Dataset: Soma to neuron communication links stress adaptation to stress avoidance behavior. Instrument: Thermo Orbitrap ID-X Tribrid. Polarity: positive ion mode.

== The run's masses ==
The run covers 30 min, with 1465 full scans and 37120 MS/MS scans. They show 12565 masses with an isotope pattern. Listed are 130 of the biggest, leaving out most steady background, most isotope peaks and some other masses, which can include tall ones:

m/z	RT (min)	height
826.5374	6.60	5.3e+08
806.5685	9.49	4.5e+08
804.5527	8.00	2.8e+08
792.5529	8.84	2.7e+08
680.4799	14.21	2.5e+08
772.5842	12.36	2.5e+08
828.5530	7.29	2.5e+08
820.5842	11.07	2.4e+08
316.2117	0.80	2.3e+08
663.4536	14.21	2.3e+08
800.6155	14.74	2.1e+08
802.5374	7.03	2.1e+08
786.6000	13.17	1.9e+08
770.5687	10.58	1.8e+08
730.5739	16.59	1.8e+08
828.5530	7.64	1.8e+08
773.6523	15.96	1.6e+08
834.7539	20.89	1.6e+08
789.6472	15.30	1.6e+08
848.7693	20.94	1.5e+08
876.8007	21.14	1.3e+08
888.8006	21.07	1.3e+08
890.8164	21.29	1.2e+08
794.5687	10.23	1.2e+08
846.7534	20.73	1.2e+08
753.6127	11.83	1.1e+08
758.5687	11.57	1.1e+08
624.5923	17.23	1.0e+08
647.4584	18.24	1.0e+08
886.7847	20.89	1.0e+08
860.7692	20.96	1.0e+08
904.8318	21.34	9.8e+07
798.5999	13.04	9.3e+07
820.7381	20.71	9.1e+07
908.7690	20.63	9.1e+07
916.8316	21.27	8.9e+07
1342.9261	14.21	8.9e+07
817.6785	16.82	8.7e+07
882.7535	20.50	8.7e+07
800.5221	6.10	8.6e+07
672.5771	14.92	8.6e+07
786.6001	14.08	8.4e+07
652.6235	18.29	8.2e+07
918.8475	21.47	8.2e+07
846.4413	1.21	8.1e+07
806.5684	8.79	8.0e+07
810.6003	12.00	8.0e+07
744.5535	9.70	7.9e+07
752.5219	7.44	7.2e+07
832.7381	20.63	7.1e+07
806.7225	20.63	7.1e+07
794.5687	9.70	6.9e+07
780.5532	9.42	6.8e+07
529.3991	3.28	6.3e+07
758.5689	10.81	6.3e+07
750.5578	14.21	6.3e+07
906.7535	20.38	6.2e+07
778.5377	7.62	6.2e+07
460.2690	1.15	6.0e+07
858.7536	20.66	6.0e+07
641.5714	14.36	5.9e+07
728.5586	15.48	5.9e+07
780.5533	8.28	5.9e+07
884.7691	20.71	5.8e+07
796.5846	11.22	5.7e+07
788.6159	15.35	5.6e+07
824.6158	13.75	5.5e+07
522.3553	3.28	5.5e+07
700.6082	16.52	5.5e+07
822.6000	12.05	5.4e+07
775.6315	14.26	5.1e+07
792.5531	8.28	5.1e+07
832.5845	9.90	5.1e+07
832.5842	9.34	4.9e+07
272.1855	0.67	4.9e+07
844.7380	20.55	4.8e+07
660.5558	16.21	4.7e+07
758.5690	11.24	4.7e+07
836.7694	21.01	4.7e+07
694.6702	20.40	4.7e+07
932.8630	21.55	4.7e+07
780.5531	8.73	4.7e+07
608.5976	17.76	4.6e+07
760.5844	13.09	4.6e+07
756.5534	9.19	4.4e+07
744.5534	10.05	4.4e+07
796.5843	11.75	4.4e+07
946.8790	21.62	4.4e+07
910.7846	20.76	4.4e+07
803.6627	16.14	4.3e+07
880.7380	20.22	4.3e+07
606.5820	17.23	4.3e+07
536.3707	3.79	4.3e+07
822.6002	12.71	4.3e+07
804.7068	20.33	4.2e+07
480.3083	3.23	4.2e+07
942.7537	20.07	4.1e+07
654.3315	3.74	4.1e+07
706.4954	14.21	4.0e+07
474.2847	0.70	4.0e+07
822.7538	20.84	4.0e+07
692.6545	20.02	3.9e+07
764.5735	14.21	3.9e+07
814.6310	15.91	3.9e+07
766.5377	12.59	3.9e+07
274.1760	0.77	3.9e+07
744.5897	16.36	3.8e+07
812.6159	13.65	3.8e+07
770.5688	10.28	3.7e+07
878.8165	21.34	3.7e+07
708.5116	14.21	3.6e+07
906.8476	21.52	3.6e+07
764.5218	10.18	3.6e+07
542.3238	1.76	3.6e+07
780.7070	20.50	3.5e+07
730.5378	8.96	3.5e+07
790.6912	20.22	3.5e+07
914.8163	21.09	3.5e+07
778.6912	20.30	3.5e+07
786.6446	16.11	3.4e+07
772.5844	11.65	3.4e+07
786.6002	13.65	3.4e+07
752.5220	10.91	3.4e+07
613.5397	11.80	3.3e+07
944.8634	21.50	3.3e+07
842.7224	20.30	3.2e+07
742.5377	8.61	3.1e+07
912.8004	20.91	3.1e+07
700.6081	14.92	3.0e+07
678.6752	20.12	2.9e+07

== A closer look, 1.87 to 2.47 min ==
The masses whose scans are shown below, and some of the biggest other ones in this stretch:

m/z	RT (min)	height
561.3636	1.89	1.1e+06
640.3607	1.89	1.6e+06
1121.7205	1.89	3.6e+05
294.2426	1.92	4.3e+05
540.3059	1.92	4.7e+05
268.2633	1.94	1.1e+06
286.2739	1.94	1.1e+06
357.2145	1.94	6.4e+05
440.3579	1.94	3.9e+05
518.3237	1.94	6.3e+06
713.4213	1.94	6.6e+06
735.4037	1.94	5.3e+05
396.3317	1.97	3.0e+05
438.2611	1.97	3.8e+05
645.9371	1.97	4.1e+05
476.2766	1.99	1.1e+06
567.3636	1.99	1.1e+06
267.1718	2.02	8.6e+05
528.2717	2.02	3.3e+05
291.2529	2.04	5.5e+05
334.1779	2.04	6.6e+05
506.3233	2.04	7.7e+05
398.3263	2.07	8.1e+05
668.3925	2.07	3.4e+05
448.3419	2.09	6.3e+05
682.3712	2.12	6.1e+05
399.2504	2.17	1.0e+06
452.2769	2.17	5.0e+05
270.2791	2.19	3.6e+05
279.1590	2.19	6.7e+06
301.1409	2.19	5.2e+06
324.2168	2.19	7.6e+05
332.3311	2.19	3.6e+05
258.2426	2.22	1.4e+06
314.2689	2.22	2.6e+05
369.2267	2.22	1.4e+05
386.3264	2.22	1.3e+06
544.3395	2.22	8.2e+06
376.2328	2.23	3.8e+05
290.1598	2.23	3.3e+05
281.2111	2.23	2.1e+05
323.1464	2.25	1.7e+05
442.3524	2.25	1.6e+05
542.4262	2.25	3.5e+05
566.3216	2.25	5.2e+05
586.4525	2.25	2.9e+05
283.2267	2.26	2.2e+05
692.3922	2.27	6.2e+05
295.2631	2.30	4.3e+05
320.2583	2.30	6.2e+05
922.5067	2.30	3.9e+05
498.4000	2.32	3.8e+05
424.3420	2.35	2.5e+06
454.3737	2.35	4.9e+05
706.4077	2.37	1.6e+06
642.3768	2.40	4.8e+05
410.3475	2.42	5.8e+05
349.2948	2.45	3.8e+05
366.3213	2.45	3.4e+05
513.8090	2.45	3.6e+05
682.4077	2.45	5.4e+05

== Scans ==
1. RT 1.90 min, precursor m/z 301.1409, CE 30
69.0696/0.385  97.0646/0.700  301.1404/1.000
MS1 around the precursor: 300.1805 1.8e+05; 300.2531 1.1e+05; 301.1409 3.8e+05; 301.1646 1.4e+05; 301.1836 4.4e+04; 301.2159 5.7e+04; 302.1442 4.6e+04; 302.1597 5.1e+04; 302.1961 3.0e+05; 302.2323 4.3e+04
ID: Ion C16H22NaO4+, likely [M+Na]+ of C16H22O4; structure open. This scan alone may not settle the call. (p = 0.89).
Annotated peaks: 69.0696: C5H9+; 97.0646: C6H9O+; 301.1404: C16H22NaO4+ precursor
Possible structures for C16H22O4 [M+Na]+ (probability): Diisobutyl phthalate, CC(C)COC(=O)c1ccccc1C(=O)OCC(C)C (5%); Dibutyl terephthalate, CCCCOC(=O)c1ccc(C(=O)OCCCC)cc1 (4%); CCCCCCOc1ccc(C(=O)CCC(=O)O)cc1 (4%); something else (87%)

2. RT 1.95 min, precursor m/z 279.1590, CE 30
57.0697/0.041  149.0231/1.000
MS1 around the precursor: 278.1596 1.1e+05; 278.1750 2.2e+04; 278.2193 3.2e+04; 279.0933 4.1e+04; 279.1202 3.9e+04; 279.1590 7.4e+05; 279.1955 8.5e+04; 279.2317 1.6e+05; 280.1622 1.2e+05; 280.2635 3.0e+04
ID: Elutes with scan 1, and together they fit one molecule, C16H22O4, as [M+Na]+ there and [M+H]+ here. Tentatively Dibutyl phthalate, CCCCOC(=O)c1ccccc1C(=O)OCCCC or a related isomer (C16H22O4, [M+H]+). (p = 0.64). Class: Benzene and substituted derivatives.
Annotated peaks: 57.0697: C4H9+; 149.0231: C8H5O3+
Possible structures for C16H22O4 [M+H]+ (probability): Dibutyl phthalate, CCCCOC(=O)c1ccccc1C(=O)OCCCC (43%); Diisobutyl phthalate, CC(C)COC(=O)c1ccccc1C(=O)OCC(C)C (11%); Octyl hydrogen phthalate, CCCCCCCCOC(=O)c1ccccc1C(=O)O (7%); MEHP, CCCCC(CC)COC(=O)c1ccccc1C(=O)O (3%); something else (36%)

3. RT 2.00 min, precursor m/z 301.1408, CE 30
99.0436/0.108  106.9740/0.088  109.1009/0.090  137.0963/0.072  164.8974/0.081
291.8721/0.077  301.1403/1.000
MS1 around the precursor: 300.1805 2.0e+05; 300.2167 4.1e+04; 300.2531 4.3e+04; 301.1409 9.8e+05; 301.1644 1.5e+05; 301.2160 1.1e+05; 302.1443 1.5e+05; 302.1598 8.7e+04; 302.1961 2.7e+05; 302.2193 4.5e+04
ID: Elutes with scan 2, and the two masses fit one molecule, C16H22O4, as [M+H]+ there and [M+Na]+ here. So this ion is probably C16H22NaO4+.
Annotated peaks: 99.0436: C5H7O2+; 106.9740: C3NaO3+; 109.1009: C8H13+; 137.0963: C9H13O+; 301.1403: C16H22NaO4+ precursor

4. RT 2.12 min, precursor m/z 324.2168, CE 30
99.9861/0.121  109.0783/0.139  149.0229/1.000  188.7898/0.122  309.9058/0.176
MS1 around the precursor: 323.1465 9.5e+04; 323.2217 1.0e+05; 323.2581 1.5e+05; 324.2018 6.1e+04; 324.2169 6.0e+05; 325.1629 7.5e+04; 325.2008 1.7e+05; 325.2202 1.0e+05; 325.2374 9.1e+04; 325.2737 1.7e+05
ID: Composition C18H30NO4+; not identified further. (p = 0.95). Class: Benzene and substituted derivatives.
Annotated peaks: 149.0229: C8H5O3+

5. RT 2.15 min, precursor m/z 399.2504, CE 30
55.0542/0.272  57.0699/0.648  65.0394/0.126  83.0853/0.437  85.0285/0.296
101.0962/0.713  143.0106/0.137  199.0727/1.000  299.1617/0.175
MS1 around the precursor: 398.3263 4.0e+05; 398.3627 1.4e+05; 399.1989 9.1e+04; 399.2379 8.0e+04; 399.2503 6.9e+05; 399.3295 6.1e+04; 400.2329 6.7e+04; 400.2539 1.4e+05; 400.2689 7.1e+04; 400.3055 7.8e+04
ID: [M+H]+ of C18H39O7P: Tri(butoxyethyl)phosphate, CCCCOCCOP(=O)(OCCOCCCC)OCCOCCCC. (p = 0.95). Class: Organic phosphoric acids and derivatives.
Annotated peaks: 55.0542: C4H7+; 57.0699: C4H9+ from *CCCC; 65.0394: C5H5+; 83.0853: C6H11+; 85.0285: C4H5O2+; 101.0962: C6H13O+ from *CCOCCCC; 143.0106: C2H8O5P+; 199.0727: C6H16O5P+; 299.1617: C12H28O6P+ from *OP(=O)(OCCOCCCC)OCCOCCCC
Possible structures for C18H39O7P [M+H]+ (probability): Tri(butoxyethyl)phosphate, CCCCOCCOP(=O)(OCCOCCCC)OCCOCCCC (95%); something else (5%)

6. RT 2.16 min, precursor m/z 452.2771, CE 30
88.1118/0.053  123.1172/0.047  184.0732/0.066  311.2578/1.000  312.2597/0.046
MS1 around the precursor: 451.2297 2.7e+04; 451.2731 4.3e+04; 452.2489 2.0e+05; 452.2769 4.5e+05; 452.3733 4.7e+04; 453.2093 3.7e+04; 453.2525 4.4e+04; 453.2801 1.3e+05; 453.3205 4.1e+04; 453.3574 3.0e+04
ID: Tentative composition C21H43NO7P+. (p = 0.82). Class: Glycerophospholipids.
Annotated peaks: 88.1118: C5H14N+; 123.1172: C9H15+; 184.0732: C5H15NO4P+; 311.2578: C19H35O3+

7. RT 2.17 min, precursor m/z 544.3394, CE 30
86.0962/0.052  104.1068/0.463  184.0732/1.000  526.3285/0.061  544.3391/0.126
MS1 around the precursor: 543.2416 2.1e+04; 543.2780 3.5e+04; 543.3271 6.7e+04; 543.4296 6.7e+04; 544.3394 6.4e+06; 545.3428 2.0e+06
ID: [M+H]+ of LPC 20:4, C28H50NO7P (rule-based lipid annotation).
Annotated peaks: 86.0962: C5H12N+; 104.1068: C5H14NO+; 184.0732: C5H15NO4P+; 526.3285: C28H49NO6P+; 544.3391: C28H51NO7P+ precursor

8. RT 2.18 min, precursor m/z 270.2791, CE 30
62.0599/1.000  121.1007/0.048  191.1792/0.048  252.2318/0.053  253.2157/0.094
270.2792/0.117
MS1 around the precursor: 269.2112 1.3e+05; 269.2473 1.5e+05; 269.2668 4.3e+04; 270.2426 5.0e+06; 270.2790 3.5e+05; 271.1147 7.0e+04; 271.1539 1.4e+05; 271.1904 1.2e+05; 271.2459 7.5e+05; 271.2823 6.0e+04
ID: Composition C17H36NO+; not identified further. (p = 0.98).
Annotated peaks: 62.0599: C2H8NO+; 121.1007: C9H13+; 270.2792: C17H36NO+ precursor
Possible structures for C17H35NO [M+H]+ (probability): 2-(pentadec-1-enylamino)ethanol, CCCCCCCCCCCCCC=CNCCO (18%); something else (82%)

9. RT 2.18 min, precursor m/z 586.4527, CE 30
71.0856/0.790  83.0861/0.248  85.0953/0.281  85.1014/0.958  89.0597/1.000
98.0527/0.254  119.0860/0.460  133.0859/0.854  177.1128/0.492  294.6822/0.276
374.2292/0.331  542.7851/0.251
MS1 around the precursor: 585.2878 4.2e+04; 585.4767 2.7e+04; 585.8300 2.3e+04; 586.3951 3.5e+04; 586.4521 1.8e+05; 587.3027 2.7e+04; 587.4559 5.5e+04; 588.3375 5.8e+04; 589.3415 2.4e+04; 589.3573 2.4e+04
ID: Ion C29H64NO10+, likely [M+NH4]+ of C29H60O10; structure open. (p = 0.92). Class: Organooxygen compounds.
Annotated peaks: 71.0856: C5H11+; 83.0861: C6H11+; 85.1014: C6H13+; 89.0597: C4H9O2+; 119.0860: C9H11+; 133.0859: C6H13O3+
Possible structures for C29H60O10 [M+NH4]+ (probability): CCCCCCCCCCCOCCOCCOCCOCCOCCOCCOCCOCCOCCO (50%); something else (50%)

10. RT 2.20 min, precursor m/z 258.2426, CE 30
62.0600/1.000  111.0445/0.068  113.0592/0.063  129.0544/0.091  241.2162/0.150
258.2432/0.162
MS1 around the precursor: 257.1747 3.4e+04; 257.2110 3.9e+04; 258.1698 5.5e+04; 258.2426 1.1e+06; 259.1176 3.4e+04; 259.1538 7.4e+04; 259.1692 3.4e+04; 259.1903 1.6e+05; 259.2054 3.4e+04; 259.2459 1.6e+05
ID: [M+H]+ of NAE 13:0, C15H31NO2 (rule-based lipid annotation).
Annotated peaks: 62.0600: C2H8NO+; 113.0592: C6H9O2+; 241.2162: C15H29O2+; 258.2432: C15H32NO2+ precursor

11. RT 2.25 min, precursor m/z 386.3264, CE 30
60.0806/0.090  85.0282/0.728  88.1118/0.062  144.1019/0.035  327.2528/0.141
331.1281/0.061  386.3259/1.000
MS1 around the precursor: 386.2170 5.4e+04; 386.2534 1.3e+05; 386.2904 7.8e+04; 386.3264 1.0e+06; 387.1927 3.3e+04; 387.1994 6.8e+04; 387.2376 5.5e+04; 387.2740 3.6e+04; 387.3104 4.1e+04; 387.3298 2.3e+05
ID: [M+H]+ of CAR 15:0, C22H43NO4 (rule-based lipid annotation).
Annotated peaks: 60.0806: C3H10N+; 85.0282: C4H5O2+; 88.1118: C5H14N+; 144.1019: C7H14NO2+; 327.2528: C19H35O4+; 386.3259: C22H44NO4+ precursor

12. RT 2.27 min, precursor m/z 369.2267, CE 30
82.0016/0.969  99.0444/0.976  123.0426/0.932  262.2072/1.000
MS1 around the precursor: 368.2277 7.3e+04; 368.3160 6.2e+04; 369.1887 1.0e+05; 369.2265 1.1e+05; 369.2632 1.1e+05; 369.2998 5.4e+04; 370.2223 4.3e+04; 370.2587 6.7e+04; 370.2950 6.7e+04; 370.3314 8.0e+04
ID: Tentative composition C20H33O6+. This ion alone may not settle the call. The spectrum may be mixed.

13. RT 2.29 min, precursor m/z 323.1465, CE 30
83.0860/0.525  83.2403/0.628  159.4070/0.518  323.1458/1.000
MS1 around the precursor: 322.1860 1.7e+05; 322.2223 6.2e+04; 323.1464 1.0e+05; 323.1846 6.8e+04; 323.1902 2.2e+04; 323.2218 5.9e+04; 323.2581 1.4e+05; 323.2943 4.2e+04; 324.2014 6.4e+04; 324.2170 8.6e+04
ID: Composition C15H24NaO6+; not identified further. This ion alone may not settle the call. The spectrum may be mixed.

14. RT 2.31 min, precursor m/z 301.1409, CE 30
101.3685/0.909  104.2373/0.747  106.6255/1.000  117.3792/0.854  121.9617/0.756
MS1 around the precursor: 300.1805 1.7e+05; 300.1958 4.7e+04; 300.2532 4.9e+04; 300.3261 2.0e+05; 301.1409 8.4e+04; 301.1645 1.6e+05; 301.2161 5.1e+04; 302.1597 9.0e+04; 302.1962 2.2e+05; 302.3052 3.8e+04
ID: This mass peaks at the same time as that of scan 2, and the two masses fit one molecule, C16H22O4, as [M+H]+ there and [M+Na]+ here. That would make the ion C16H22NaO4+.

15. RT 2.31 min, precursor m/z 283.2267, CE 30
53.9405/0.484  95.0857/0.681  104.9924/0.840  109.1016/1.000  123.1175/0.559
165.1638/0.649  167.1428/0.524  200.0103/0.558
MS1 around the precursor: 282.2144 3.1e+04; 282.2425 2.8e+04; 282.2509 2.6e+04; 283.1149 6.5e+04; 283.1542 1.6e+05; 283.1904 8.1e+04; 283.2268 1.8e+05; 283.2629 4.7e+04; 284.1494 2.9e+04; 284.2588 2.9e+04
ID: Tentative composition C17H31O3+. (p = 0.68) The spectrum may be mixed.
Annotated peaks: 95.0857: C7H11+; 109.1016: C8H13+; 123.1175: C9H15+; 165.1638: C12H21+; 167.1428: C11H19O+
Possible structures for C17H30O3 [M+H]+ (probability): CC=CCCC(C)=CCCC(C)OC(=O)OCC(C)C (14%); [(4E)-5,9-dimethyldeca-4,8-dienyl] 2-methylpropyl carbonate, CC(C)=CCCC(C)=CCCCOC(=O)OCC(C)C (5%); 2-[(3-cyclohexyl-1-ethenoxyhexan-3-yl)oxymethyl]oxirane, C=COCCC(CCC)(OCC1CO1)C1CCCCC1 (4%); something else (77%)

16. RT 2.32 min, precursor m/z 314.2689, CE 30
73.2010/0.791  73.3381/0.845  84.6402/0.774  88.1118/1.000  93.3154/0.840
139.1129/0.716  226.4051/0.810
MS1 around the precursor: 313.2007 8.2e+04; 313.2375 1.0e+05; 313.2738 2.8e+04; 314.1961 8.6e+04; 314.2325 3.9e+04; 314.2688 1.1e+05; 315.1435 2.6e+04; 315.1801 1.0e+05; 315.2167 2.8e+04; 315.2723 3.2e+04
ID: Tentative composition C18H36NO3+. This scan alone may not settle the call. Some main peaks are unassigned, so the spectrum may be mixed. The spectrum may be mixed.

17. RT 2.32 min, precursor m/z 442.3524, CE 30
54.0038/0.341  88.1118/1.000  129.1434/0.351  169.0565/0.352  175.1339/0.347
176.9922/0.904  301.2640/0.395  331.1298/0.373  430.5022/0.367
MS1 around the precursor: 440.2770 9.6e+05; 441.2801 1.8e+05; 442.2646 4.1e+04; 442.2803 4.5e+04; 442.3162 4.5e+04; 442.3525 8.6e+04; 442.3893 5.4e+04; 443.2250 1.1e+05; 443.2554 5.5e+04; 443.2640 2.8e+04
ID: Tentative composition C25H48NO5+. This ion alone may not settle the call. Some main peaks are unassigned, so the spectrum may be mixed. The spectrum may be mixed.

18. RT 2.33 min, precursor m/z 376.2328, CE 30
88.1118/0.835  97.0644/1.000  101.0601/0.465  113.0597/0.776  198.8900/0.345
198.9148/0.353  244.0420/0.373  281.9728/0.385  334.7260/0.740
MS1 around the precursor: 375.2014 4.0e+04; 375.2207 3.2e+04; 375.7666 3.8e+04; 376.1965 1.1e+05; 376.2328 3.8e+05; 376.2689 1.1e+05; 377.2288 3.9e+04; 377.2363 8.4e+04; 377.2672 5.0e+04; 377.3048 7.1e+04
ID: Tentative composition C18H34NO7+. (p = 0.51).
Annotated peaks: 88.1118: C5H14N+; 97.0644: C6H9O+; 101.0601: C5H9O2+; 113.0597: C6H9O2+

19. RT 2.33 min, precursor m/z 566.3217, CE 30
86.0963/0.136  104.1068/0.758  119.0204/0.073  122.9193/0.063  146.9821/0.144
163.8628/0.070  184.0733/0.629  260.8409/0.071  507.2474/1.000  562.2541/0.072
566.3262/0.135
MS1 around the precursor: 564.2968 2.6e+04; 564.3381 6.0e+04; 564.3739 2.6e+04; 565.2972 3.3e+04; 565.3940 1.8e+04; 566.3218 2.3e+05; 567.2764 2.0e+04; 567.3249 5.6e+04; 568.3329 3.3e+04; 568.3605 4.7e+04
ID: Comes out with scan 7, and together they fit one molecule, C28H50NO7P, as [M+H]+ there and [M+Na]+ here. Tentatively the lipid LPC 20:4 (C28H50NO7P, [M+Na]+). (p = 0.55).
Annotated peaks: 86.0963: C5H12N+; 104.1068: C5H14NO+; 146.9821: C2H5NaO4P+; 507.2474: C25H41NaO7P+; 566.3262: C28H50NNaO7P+ precursor

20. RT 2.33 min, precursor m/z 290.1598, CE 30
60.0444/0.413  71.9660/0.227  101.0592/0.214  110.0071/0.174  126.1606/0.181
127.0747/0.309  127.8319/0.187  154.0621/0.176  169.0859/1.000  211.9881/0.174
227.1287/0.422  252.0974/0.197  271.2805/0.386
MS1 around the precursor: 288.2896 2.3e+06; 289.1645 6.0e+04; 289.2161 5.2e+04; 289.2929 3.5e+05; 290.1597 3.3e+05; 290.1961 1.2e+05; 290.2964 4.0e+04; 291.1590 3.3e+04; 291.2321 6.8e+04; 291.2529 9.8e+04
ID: Composition C13H24NO6+; not identified further. This scan alone may not settle the call. (p = 0.95).
Annotated peaks: 101.0592: C5H9O2+; 127.0747: C7H11O2+; 154.0621: C8H10O3+•; 169.0859: C9H13O3+

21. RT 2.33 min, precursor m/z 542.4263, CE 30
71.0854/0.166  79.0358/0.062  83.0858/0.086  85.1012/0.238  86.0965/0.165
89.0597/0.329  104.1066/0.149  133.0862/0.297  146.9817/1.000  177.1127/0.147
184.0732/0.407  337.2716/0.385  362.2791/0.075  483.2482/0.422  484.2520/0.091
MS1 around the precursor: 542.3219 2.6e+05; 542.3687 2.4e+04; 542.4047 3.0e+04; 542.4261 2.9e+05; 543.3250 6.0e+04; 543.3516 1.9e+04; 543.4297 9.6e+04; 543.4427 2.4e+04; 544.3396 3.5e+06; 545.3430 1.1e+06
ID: Low-mass fragments fit 104.1066 C5H14NO+, 89.0597 C4H9O2+, 86.0965 C5H12N+, 85.1012 C6H13+, 83.0858 C6H11+, 71.0854 C5H11+. Commonly read as 89.0597 (polyethylene glycol unit), though other structures fit. The spectrum may be mixed.

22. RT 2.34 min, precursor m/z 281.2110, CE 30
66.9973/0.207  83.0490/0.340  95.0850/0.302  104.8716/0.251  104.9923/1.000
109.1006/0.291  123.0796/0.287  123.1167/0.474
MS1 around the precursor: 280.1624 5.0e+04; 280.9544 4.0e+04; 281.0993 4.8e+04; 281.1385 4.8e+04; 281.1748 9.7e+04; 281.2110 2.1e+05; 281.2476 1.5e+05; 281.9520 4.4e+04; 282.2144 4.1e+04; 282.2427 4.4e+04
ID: Low-mass fragments fit 123.1167 C9H15+, 109.1006 C8H13+, 95.0850 C7H11+, 83.0490 C5H7O+. The spectrum may be mixed.

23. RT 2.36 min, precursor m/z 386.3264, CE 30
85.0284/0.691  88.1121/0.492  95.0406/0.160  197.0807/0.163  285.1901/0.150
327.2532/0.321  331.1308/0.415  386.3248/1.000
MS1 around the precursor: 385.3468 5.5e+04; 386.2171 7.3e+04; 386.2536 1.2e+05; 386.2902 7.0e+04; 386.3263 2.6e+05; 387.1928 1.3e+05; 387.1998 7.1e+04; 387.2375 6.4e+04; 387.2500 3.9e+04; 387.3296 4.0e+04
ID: Composition C22H44NO4+; not identified further. This scan alone may not settle the call. (p = 0.95) The spectrum may be mixed.
Annotated peaks: 85.0284: C4H5O2+; 88.1121: C5H14N+; 327.2532: C19H35O4+; 386.3248: C22H44NO4+ precursor

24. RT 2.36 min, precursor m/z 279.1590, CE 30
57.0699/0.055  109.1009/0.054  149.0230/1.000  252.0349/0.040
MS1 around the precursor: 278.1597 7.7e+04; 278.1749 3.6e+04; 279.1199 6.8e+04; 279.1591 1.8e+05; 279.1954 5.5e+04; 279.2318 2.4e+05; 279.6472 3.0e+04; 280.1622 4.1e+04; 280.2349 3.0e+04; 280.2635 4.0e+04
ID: This mass peaks at the same time as that of scan 1, and together they fit one molecule, C16H22O4, as [M+Na]+ there and [M+H]+ here. So this ion is probably C16H23O4+.
Annotated peaks: 57.0699: C4H9+; 109.1009: C8H13+; 149.0230: C8H5O3+

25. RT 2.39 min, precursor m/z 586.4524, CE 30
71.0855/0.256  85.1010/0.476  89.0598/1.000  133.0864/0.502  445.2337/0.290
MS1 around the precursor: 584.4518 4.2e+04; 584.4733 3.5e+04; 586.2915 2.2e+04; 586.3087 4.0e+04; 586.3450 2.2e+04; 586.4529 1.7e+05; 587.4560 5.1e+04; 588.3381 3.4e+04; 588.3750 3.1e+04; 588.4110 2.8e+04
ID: Tentatively CCCCCCCCCCCOCCOCCOCCOCCOCCOCCOCCOCCOCCO or a related isomer (C29H60O10, [M+NH4]+). (p = 0.51).
Annotated peaks: 71.0855: C5H11+; 85.1010: C6H13+; 89.0598: C4H9O2+; 133.0864: C6H13O3+
Possible structures for C29H60O10 [M+NH4]+ (probability): CCCCCCCCCCCOCCOCCOCCOCCOCCOCCOCCOCCOCCO (10%); something else (90%)

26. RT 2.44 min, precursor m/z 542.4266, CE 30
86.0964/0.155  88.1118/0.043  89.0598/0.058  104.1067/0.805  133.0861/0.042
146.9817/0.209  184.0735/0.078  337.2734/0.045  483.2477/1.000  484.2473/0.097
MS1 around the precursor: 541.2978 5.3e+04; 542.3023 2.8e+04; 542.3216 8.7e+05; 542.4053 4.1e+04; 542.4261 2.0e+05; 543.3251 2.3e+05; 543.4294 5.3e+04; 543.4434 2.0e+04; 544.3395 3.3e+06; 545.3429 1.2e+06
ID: Composition C27H60NO9+; not identified further. This scan alone may not settle the call. Some main peaks are unassigned, so the spectrum may be mixed. The spectrum may be mixed.

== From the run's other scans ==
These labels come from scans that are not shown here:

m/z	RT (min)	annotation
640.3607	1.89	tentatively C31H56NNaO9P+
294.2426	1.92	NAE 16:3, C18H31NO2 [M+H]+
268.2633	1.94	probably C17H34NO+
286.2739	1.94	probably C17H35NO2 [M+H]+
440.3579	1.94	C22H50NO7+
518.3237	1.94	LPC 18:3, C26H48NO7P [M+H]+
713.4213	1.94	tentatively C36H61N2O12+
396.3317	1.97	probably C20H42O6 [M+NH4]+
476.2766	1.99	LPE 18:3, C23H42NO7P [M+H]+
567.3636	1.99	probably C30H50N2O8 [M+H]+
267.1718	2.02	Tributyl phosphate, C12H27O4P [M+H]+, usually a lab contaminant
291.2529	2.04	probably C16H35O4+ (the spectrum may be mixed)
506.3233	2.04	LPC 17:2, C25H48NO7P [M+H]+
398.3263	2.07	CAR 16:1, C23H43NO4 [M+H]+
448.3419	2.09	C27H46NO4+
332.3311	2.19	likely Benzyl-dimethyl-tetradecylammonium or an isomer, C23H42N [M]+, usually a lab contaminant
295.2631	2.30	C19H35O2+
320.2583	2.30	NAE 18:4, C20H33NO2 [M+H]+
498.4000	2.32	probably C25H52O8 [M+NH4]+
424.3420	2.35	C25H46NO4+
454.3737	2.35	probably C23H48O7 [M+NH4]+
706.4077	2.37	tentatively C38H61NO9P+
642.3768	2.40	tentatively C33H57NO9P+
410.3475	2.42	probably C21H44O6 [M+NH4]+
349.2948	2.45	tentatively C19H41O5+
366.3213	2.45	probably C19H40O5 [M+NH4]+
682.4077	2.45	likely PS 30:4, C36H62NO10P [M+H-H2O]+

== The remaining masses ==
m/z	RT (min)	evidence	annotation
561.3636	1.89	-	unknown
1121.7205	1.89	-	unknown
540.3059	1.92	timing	probably [M+Na]+ of the molecule that gives 518.3237 (LPC 18:3)
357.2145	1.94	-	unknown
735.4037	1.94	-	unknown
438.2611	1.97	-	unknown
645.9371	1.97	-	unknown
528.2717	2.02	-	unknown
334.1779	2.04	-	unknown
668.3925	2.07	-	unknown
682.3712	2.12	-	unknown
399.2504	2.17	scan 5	Tri(butoxyethyl)phosphate, C18H39O7P [M+H]+, usually a lab contaminant
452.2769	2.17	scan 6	tentatively C21H43NO7P+
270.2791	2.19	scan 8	C17H36NO+
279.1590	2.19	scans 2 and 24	tentatively Dibutyl phthalate or an isomer, C16H22O4 [M+H]+, usually a lab contaminant
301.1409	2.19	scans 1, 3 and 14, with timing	probably [M+Na]+ of the molecule that gives 279.1590 (tentatively Dibutyl phthalate or an isomer), usually a lab contaminant
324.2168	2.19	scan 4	C18H30NO4+
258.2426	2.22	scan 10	NAE 13:0, C15H31NO2 [M+H]+
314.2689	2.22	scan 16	tentatively C18H36NO3+ (the spectrum may be mixed)
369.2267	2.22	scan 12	tentatively C20H33O6+ (the spectrum may be mixed)
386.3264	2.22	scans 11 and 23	CAR 15:0, C22H43NO4 [M+H]+
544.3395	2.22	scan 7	LPC 20:4, C28H50NO7P [M+H]+
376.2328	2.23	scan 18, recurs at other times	tentatively C18H34NO7+ (perhaps background, or a peak's tail)
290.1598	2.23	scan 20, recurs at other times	probably C13H24NO6+ (perhaps background, or a peak's tail)
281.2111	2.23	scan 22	unknown
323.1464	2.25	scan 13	probably C15H24NaO6+ (the spectrum may be mixed)
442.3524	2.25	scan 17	tentatively C25H48NO5+ (the spectrum may be mixed)
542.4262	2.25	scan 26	probably C27H60NO9+ (the spectrum may be mixed)
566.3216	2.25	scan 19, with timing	probably [M+Na]+ of the molecule that gives 544.3395 (LPC 20:4)
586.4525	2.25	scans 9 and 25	tentatively CCCCCCCCCCCOCCOCCOCCOCCOCCOCCOCCOCCOCCO or an isomer, C29H60O10 [M+NH4]+, usually a lab contaminant
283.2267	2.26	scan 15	tentatively C17H31O3+ (the spectrum may be mixed)
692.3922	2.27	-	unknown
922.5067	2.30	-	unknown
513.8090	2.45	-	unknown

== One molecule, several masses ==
- At 1.94 min, 2 masses probably come from one molecule, LPC 18:3 (C26H48NO7P): 518.3237 [M+H]+ and 540.3059 [M+Na]+.
- At 2.19 min, 2 masses probably come from one molecule, tentatively Dibutyl phthalate or an isomer (C16H22O4), usually a lab contaminant: 279.1590 [M+H]+ and 301.1409 [M+Na]+.
- At 2.22 min, 2 masses probably come from one molecule, LPC 20:4 (C28H50NO7P): 544.3395 [M+H]+ and 566.3216 [M+Na]+.